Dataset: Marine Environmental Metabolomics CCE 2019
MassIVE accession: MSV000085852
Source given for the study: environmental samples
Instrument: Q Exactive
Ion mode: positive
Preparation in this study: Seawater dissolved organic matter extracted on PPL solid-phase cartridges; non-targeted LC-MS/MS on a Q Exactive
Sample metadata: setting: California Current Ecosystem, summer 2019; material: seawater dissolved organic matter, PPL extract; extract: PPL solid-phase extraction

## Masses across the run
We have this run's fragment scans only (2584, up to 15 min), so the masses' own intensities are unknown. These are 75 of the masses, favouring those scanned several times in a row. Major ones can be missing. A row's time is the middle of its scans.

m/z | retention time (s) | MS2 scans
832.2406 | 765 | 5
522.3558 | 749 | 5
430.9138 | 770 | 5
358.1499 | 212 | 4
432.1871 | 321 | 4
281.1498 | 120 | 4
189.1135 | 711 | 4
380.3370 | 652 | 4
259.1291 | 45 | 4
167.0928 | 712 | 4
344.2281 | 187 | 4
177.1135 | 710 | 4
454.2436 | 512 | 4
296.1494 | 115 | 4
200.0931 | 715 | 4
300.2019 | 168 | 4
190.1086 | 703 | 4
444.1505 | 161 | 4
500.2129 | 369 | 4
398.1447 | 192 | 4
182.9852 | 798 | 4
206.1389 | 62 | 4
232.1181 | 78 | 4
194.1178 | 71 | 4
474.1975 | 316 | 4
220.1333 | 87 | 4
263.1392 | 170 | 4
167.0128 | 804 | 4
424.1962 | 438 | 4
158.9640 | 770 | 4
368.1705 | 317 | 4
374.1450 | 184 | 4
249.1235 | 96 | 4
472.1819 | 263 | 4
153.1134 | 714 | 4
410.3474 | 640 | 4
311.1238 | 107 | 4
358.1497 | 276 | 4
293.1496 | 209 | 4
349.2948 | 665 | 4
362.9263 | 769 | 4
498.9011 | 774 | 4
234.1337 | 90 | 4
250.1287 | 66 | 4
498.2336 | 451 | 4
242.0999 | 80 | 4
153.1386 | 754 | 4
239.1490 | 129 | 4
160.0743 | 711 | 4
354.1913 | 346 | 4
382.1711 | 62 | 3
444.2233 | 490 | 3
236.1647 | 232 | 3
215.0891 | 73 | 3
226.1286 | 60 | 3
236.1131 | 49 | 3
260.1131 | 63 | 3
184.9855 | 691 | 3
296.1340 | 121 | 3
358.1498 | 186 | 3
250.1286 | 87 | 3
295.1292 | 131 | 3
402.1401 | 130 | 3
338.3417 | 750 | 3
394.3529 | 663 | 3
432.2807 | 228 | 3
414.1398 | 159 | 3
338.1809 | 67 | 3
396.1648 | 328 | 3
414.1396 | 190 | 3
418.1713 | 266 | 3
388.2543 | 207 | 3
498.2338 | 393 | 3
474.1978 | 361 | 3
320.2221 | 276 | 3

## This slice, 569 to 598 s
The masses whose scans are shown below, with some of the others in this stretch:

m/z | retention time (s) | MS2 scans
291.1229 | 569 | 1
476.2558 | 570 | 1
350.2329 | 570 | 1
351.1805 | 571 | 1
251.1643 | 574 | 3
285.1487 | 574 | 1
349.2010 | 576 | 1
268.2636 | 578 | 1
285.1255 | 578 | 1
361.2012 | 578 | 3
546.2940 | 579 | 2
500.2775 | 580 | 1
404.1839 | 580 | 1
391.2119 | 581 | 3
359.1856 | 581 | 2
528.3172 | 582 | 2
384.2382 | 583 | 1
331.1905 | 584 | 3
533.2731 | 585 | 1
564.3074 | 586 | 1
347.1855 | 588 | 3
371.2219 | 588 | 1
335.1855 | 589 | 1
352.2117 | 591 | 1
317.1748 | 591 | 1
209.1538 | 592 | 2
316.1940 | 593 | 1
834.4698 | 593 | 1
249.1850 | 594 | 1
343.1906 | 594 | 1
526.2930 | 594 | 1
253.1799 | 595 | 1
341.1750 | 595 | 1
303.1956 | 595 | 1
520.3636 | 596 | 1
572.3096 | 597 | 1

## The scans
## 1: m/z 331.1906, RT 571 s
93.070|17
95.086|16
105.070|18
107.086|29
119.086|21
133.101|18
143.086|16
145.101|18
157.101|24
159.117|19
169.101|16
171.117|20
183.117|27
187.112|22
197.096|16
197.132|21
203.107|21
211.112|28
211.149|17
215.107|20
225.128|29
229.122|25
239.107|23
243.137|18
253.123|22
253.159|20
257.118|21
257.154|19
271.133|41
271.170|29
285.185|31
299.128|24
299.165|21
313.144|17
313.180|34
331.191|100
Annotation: The ion is C20H27O4+. Estimated probability 1.00.
Peak formulas, by exact mass: 331.191 precursor; 313.180 C20H25O3+ loss of H2O; 299.165 C19H23O3+ loss of CH4O; 285.185 C19H25O2+ loss of CH2O2; 271.170 C18H23O2+ loss of C2H4O2; 271.133 C17H19O3+ loss of C3H8O; 257.154 C17H21O2+ loss of C3H6O2; 257.118 C16H17O3+ loss of C4H10O; 253.159 C18H21O+ loss of C2H6O3; 253.123 C17H17O2+; 229.122 C15H17O2+; 225.128 C16H17O+; 215.107 C14H15O2+; 211.149 C16H19+; 211.112 C15H15O+; 203.107 C13H15O2+; 197.132 C15H17+; 197.096 C14H13O+; 187.112 C13H15O+; 183.117 C14H15+; 171.117 C13H15+; 169.101 C13H13+; 159.117 C12H15+; 157.101 C12H13+; 145.101 C11H13+; 143.086 C11H11+; 133.101 C10H13+; 119.086 C9H11+; 107.086 C8H11+; 105.070 C8H9+; 95.086 C7H11+; 93.070 C7H9+

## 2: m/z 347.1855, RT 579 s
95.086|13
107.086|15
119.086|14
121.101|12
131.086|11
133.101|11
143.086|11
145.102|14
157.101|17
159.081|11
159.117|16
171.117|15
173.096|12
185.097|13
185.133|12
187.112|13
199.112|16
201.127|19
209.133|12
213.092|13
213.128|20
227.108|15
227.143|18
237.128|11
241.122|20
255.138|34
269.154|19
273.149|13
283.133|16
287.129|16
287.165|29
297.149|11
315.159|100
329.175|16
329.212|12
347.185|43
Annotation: The ion is C20H27O5+. Estimated probability 1.00.
Peak formulas, by exact mass: 347.185 precursor; 329.175 C20H25O4+ loss of H2O; 315.159 C19H23O4+ loss of CH4O; 297.149 C19H21O3+; 287.165 C18H23O3+ loss of C2H4O2; 287.129 C17H19O4+ loss of C3H8O; 283.133 C18H19O3+; 273.149 C17H21O3+ loss of C3H6O2; 269.154 C18H21O2+ loss of C2H6O3; 255.138 C17H19O2+ loss of C3H8O3; 241.122 C16H17O2+; 237.128 C17H17O+; 227.108 C15H15O2+; 213.128 C15H17O+; 213.092 C14H13O2+; 209.133 C16H17+; 201.127 C14H17O+; 199.112 C14H15O+; 187.112 C13H15O+; 185.133 C14H17+; 185.097 C13H13O+; 173.096 C12H13O+; 171.117 C13H15+; 159.117 C12H15+; 159.081 C11H11O+; 157.101 C12H13+; 145.102 C11H13+; 143.086 C11H11+; 133.101 C10H13+; 131.086 C10H11+; 121.101 C9H13+; 119.086 C9H11+; 107.086 C8H11+; 95.086 C7H11+

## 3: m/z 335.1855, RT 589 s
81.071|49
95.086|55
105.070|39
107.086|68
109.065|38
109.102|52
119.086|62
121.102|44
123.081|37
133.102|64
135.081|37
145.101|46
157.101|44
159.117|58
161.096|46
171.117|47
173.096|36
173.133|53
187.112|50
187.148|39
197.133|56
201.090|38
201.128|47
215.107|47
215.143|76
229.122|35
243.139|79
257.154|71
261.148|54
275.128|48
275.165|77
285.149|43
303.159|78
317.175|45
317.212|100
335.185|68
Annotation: The ion is C19H27O5+. Estimated probability 1.00.
Peak formulas, by exact mass: 335.185 precursor; 317.175 C19H25O4+ loss of H2O; 303.159 C18H23O4+ loss of CH4O; 285.149 C18H21O3+; 275.165 C17H23O3+ loss of C2H4O2; 275.128 C16H19O4+ loss of C3H8O; 257.154 C17H21O2+ loss of C2H6O3; 243.139 C16H19O2+ loss of C3H8O3; 215.143 C15H19O+; 215.107 C14H15O2+; 201.128 C14H17O+; 197.133 C15H17+; 187.148 C14H19+; 187.112 C13H15O+; 173.133 C13H17+; 173.096 C12H13O+; 171.117 C13H15+; 161.096 C11H13O+; 159.117 C12H15+; 157.101 C12H13+; 145.101 C11H13+; 135.081 C9H11O+; 133.102 C10H13+; 123.081 C8H11O+; 121.102 C9H13+; 119.086 C9H11+; 109.102 C8H13+; 109.065 C7H9O+; 107.086 C8H11+; 105.070 C8H9+; 95.086 C7H11+; 81.071 C6H9+

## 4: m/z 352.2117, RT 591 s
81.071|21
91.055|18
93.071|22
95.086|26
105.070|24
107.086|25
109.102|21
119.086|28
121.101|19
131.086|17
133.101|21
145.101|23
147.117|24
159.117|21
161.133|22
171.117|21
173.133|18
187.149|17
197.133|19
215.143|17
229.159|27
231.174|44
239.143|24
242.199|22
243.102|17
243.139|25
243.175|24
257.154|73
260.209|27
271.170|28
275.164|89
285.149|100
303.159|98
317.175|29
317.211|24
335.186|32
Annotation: The ion is C19H30NO5+. Estimated probability 1.00.
Peak formulas, by exact mass: 335.186 C19H27O5+ loss of NH3; 317.175 C19H25O4+ loss of H2O + NH3; 303.159 C18H23O4+; 285.149 C18H21O3+; 275.164 C17H23O3+ loss of C2H7NO2; 271.170 C18H23O2+; 257.154 C17H21O2+; 243.175 C17H23O+; 243.139 C16H19O2+; 231.174 C16H23O+; 229.159 C16H21O+; 215.143 C15H19O+; 187.149 C14H19+; 173.133 C13H17+; 171.117 C13H15+; 161.133 C12H17+; 159.117 C12H15+; 147.117 C11H15+; 145.101 C11H13+; 133.101 C10H13+; 131.086 C10H11+; 121.101 C9H13+; 119.086 C9H11+; 109.102 C8H13+; 107.086 C8H11+; 105.070 C8H9+; 95.086 C7H11+; 93.071 C7H9+; 91.055 C7H7+; 81.071 C6H9+

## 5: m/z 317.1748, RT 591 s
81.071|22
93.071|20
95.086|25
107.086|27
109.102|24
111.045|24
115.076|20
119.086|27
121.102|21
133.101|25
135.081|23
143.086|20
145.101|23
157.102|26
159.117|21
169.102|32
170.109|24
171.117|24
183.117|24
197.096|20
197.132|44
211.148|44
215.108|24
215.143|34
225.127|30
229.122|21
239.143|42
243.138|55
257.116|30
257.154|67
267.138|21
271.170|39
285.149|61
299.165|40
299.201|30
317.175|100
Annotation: The ion is C19H25O4+. Estimated probability 0.99.
Peak formulas, by exact mass: 317.175 precursor; 299.165 C19H23O3+ loss of H2O; 285.149 C18H21O3+ loss of CH4O; 271.170 C18H23O2+ loss of CH2O2; 267.138 C18H19O2+; 257.154 C17H21O2+ loss of C2H4O2; 243.138 C16H19O2+ loss of C3H6O2; 239.143 C17H19O+ loss of C2H6O3; 229.122 C15H17O2+ loss of C4H8O2; 225.127 C16H17O+ loss of C3H8O3; 215.143 C15H19O+; 215.108 C14H15O2+; 211.148 C16H19+; 197.132 C15H17+; 197.096 C14H13O+; 183.117 C14H15+; 171.117 C13H15+; 169.102 C13H13+; 159.117 C12H15+; 157.102 C12H13+; 145.101 C11H13+; 143.086 C11H11+; 135.081 C9H11O+; 133.101 C10H13+; 121.102 C9H13+; 119.086 C9H11+; 115.076 C6H11O2+; 111.045 C6H7O2+; 109.102 C8H13+; 107.086 C8H11+; 95.086 C7H11+; 93.071 C7H9+; 81.071 C6H9+

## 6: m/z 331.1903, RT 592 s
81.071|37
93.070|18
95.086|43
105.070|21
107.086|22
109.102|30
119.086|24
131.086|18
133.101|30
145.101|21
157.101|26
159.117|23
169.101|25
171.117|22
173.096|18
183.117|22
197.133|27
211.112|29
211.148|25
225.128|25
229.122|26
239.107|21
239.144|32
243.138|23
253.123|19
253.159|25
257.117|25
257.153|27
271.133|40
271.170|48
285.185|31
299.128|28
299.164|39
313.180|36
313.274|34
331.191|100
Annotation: The ion is C20H27O4+. Estimated probability 1.00.
Peak formulas, by exact mass: 331.191 precursor; 313.180 C20H25O3+ loss of H2O; 299.164 C19H23O3+ loss of CH4O; 285.185 C19H25O2+ loss of CH2O2; 271.170 C18H23O2+ loss of C2H4O2; 271.133 C17H19O3+ loss of C3H8O; 253.159 C18H21O+ loss of C2H6O3; 253.123 C17H17O2+; 243.138 C16H19O2+ loss of C4H8O2; 239.144 C17H19O+ loss of C3H8O3; 229.122 C15H17O2+; 225.128 C16H17O+; 211.148 C16H19+; 211.112 C15H15O+; 197.133 C15H17+; 183.117 C14H15+; 173.096 C12H13O+; 171.117 C13H15+; 169.101 C13H13+; 159.117 C12H15+; 157.101 C12H13+; 145.101 C11H13+; 133.101 C10H13+; 131.086 C10H11+; 119.086 C9H11+; 109.102 C8H13+; 107.086 C8H11+; 105.070 C8H9+; 95.086 C7H11+; 93.070 C7H9+; 81.071 C6H9+

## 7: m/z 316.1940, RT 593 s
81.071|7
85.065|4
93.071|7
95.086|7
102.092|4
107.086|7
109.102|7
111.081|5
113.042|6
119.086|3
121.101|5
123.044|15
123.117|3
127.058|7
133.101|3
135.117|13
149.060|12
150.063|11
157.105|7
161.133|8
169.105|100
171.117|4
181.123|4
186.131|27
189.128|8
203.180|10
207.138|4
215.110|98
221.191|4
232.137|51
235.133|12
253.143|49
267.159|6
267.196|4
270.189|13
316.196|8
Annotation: Ion C16H30NO3S+, likely [M+H]+ of C16H29NO3S; structure open. Estimated probability 0.82.
Peak formulas, by exact mass: 316.196 precursor; 270.189 C15H28NOS+ loss of CH2O2; 232.137 C11H22NO2S+ loss of C5H8O; 215.110 C11H19O2S+; 203.180 C15H23+; 189.128 C13H17O+; 186.131 C10H20NS+; 171.117 C13H15+; 169.105 C10H17S+; 161.133 C12H17+; 157.105 C9H17S+; 149.060 C9H9O2+; 135.117 C10H15+; 127.058 C7H11S+; 123.044 C7H7O2+; 121.101 C9H13+; 113.042 C6H9S+; 111.081 C7H11O+; 109.102 C8H13+; 107.086 C8H11+; 102.092 C5H12NO+; 95.086 C7H11+; 93.071 C7H9+; 85.065 C5H9O+; 81.071 C6H9+

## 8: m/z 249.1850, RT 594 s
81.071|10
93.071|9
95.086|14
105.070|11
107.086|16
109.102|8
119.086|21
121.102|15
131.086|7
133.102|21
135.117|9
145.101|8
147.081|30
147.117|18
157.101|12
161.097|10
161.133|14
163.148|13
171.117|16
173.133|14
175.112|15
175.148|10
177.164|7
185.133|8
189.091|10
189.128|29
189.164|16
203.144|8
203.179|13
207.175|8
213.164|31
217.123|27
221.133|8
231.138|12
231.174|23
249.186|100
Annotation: The ion is C16H25O2+. Estimated probability 1.00.
Peak formulas, by exact mass: 249.186 precursor; 231.174 C16H23O+ loss of H2O; 213.164 C16H21+ loss of 2 H2O; 207.175 C14H23O+ loss of C2H2O; 203.179 C15H23+ loss of CH2O2; 203.144 C14H19O+ loss of C2H6O; 189.164 C14H21+ loss of C2H4O2; 189.128 C13H17O+ loss of C3H8O; 185.133 C14H17+; 177.164 C13H21+ loss of C3H4O2; 175.148 C13H19+ loss of C3H6O2; 175.112 C12H15O+ loss of C4H10O; 173.133 C13H17+ loss of C3H8O2; 171.117 C13H15+; 163.148 C12H19+ loss of C4H6O2; 161.133 C12H17+ loss of C4H8O2; 161.097 C11H13O+ loss of C5H12O; 147.117 C11H15+; 147.081 C10H11O+; 145.101 C11H13+; 135.117 C10H15+; 133.102 C10H13+; 131.086 C10H11+; 121.102 C9H13+; 119.086 C9H11+; 109.102 C8H13+; 107.086 C8H11+; 105.070 C8H9+; 95.086 C7H11+; 93.071 C7H9+; 81.071 C6H9+

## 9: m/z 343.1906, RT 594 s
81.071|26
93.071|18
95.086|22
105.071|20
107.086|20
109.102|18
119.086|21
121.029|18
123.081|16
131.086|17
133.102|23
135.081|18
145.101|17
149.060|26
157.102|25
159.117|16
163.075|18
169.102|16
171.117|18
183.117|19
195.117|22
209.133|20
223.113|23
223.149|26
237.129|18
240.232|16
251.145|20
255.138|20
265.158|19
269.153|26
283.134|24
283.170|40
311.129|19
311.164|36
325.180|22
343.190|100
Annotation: The ion is C21H27O4+. Estimated probability 1.00.
Peak formulas, by exact mass: 343.190 precursor; 325.180 C21H25O3+ loss of H2O; 311.164 C20H23O3+ loss of CH4O; 283.170 C19H23O2+ loss of C2H4O2; 283.134 C18H19O3+ loss of C3H8O; 255.138 C17H19O2+ loss of C4H8O2; 251.145 C18H19O+ loss of C3H8O3; 237.129 C17H17O+; 223.149 C17H19+; 223.113 C16H15O+; 209.133 C16H17+; 195.117 C15H15+; 183.117 C14H15+; 171.117 C13H15+; 169.102 C13H13+; 163.075 C10H11O2+; 159.117 C12H15+; 157.102 C12H13+; 149.060 C9H9O2+; 145.101 C11H13+; 135.081 C9H11O+; 133.102 C10H13+; 131.086 C10H11+; 123.081 C8H11O+; 121.029 C7H5O2+; 119.086 C9H11+; 109.102 C8H13+; 107.086 C8H11+; 105.071 C8H9+; 95.086 C7H11+; 93.071 C7H9+; 81.071 C6H9+

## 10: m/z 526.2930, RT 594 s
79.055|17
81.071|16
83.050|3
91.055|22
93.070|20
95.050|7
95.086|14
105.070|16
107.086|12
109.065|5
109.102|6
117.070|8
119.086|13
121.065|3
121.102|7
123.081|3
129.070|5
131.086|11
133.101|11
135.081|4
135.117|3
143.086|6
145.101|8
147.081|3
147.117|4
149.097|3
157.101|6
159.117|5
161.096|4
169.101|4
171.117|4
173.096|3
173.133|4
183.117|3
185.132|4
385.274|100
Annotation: LPE 22:6, C27H44NO7P, [M+H]+; lysophosphatidylethanolamine by its class-specific fragments. The chain is known only by its carbons and double bonds.
Peak formulas, by exact mass: 385.274 C25H37O3+; 173.133 C13H17+; 171.117 C13H15+; 159.117 C12H15+; 157.101 C12H13+; 147.117 C11H15+; 145.101 C11H13+; 143.086 C11H11+; 133.101 C10H13+; 131.086 C10H11+; 129.070 C10H9+; 121.102 C9H13+; 119.086 C9H11+; 117.070 C9H9+; 109.102 C8H13+; 109.065 C7H9O+; 107.086 C8H11+; 105.070 C8H9+; 95.086 C7H11+; 95.050 C6H7O+; 93.070 C7H9+; 91.055 C7H7+; 81.071 C6H9+; 79.055 C6H7+

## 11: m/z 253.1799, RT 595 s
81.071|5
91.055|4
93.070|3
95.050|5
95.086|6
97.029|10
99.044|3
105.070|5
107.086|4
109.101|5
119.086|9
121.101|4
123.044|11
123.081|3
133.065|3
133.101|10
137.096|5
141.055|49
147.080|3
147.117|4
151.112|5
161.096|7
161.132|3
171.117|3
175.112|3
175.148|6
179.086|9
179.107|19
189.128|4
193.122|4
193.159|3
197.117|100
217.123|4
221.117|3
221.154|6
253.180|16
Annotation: Ion C15H25O3+, likely [M+H]+ of C15H24O3; structure open. Estimated probability 0.93.
Peak formulas, by exact mass: 253.180 precursor; 221.154 C14H21O2+ loss of CH4O; 197.117 C11H17O3+ loss of C4H8; 193.122 C12H17O2+ loss of C3H8O; 179.107 C11H15O2+ loss of C4H10O; 175.148 C13H19+ loss of C2H6O3; 151.112 C10H15O+; 147.117 C11H15+; 141.055 C7H9O3+; 137.096 C9H13O+; 133.101 C10H13+; 123.044 C7H7O2+; 119.086 C9H11+; 109.101 C8H13+; 107.086 C8H11+; 105.070 C8H9+; 97.029 C5H5O2+; 95.086 C7H11+; 95.050 C6H7O+; 81.071 C6H9+

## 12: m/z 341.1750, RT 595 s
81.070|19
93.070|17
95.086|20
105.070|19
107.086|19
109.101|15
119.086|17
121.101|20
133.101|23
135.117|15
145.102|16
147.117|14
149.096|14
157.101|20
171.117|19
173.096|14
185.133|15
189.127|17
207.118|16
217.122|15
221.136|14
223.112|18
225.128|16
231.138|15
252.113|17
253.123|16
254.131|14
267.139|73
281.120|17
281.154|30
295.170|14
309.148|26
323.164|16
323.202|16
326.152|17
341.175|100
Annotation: The ion is C21H25O4+. Estimated probability 0.99.
Peak formulas, by exact mass: 341.175 precursor; 326.152 C20H22O4+•; 323.164 C21H23O3+ loss of H2O; 295.170 C20H23O2+ loss of CH2O2; 281.154 C19H21O2+ loss of C2H4O2; 267.139 C18H19O2+ loss of C3H6O2; 254.131 C17H18O2+•; 253.123 C17H17O2+ loss of C4H8O2; 231.138 C15H19O2+; 225.128 C16H17O+; 223.112 C16H15O+; 217.122 C14H17O2+; 207.118 C16H15+; 189.127 C13H17O+; 185.133 C14H17+; 173.096 C12H13O+; 171.117 C13H15+; 157.101 C12H13+; 149.096 C10H13O+; 147.117 C11H15+; 145.102 C11H13+; 135.117 C10H15+; 133.101 C10H13+; 121.101 C9H13+; 119.086 C9H11+; 109.101 C8H13+; 107.086 C8H11+; 105.070 C8H9+; 95.086 C7H11+; 93.070 C7H9+; 81.070 C6H9+

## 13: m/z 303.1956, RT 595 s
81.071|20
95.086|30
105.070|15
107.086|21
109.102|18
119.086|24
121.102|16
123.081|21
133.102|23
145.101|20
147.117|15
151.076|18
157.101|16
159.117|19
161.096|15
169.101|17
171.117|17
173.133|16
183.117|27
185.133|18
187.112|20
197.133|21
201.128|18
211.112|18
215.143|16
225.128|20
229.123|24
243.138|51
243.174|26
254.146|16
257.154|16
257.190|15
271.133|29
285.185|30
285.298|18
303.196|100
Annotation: The ion is C19H27O3+. Estimated probability 1.00.
Peak formulas, by exact mass: 303.196 precursor; 285.185 C19H25O2+ loss of H2O; 257.154 C17H21O2+ loss of C2H6O; 243.174 C17H23O+ loss of C2H4O2; 243.138 C16H19O2+ loss of C3H8O; 229.123 C15H17O2+ loss of C4H10O; 225.128 C16H17O+; 215.143 C15H19O+ loss of C4H8O2; 201.128 C14H17O+; 197.133 C15H17+; 187.112 C13H15O+; 185.133 C14H17+; 183.117 C14H15+; 173.133 C13H17+; 171.117 C13H15+; 169.101 C13H13+; 161.096 C11H13O+; 159.117 C12H15+; 157.101 C12H13+; 151.076 C9H11O2+; 147.117 C11H15+; 145.101 C11H13+; 133.102 C10H13+; 123.081 C8H11O+; 121.102 C9H13+; 119.086 C9H11+; 109.102 C8H13+; 107.086 C8H11+; 105.070 C8H9+; 95.086 C7H11+; 81.071 C6H9+

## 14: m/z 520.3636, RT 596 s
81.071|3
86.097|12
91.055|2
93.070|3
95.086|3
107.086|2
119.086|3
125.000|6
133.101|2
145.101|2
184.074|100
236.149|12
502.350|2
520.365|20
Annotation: Lipid: LDGTS 20:5 (C30H49NO6, [M+H]+). The chain is known only by its carbons and double bonds.
Peak formulas, by exact mass: 520.365 precursor; 236.149 C10H22NO5+

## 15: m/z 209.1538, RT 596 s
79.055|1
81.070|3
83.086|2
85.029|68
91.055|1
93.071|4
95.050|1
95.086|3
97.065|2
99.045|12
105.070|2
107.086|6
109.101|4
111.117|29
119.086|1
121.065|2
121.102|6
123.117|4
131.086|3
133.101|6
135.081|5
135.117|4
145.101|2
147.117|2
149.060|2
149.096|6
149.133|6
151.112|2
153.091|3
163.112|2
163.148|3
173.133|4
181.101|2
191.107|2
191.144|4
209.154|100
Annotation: The ion is C13H21O2+. Estimated probability 1.00.
Peak formulas, by exact mass: 209.154 precursor; 191.144 C13H19O+ loss of H2O; 173.133 C13H17+ loss of 2 H2O; 153.091 C9H13O2+ loss of C4H8; 149.133 C11H17+ loss of C2H4O2; 149.096 C10H13O+ loss of C3H8O; 135.117 C10H15+ loss of C3H6O2; 135.081 C9H11O+ loss of C4H10O; 133.101 C10H13+ loss of C3H8O2; 131.086 C10H11+; 123.117 C9H15+ loss of C4H6O2; 121.102 C9H13+ loss of C4H8O2; 111.117 C8H15+ loss of C5H6O2; 109.101 C8H13+; 107.086 C8H11+; 99.045 C5H7O2+; 95.086 C7H11+; 93.071 C7H9+; 85.029 C4H5O2+; 81.070 C6H9+

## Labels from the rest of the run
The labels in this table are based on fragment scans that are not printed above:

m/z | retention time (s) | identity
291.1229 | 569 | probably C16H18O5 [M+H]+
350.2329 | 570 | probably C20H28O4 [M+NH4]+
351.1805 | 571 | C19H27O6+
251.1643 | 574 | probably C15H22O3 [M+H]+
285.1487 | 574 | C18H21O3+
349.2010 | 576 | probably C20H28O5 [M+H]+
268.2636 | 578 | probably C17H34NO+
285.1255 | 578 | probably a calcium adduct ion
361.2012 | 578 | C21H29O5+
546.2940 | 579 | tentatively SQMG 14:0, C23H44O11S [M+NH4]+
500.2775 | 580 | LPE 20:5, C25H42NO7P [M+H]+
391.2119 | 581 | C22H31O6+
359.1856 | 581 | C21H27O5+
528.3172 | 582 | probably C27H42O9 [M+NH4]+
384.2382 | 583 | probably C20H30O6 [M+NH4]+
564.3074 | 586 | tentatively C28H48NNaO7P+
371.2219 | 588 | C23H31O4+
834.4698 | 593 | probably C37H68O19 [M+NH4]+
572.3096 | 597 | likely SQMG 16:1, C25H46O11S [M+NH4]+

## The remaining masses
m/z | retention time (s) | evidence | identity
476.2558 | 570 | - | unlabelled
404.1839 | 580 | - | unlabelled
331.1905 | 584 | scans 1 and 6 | C20H27O4+
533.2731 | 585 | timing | probably [M+Na]+ of the molecule that gives 528.3172 (C27H42O9)
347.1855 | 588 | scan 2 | C20H27O5+
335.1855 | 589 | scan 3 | C19H27O5+
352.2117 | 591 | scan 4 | C19H30NO5+
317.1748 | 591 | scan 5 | C19H25O4+
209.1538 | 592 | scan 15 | C13H21O2+
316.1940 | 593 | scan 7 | probably C16H29NO3S [M+H]+
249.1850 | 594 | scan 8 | C16H25O2+
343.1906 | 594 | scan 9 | C21H27O4+
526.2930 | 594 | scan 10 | LPE 22:6, C27H44NO7P [M+H]+
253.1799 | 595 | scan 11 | probably C15H24O3 [M+H]+
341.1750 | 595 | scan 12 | C21H25O4+
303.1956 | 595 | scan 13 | C19H27O3+
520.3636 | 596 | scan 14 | LDGTS 20:5, C30H49NO6 [M+H]+

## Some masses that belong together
- At 582 s, 2 masses probably come from one molecule, C27H42O9: 528.3172 [M+NH4]+ and 533.2731 [M+Na]+.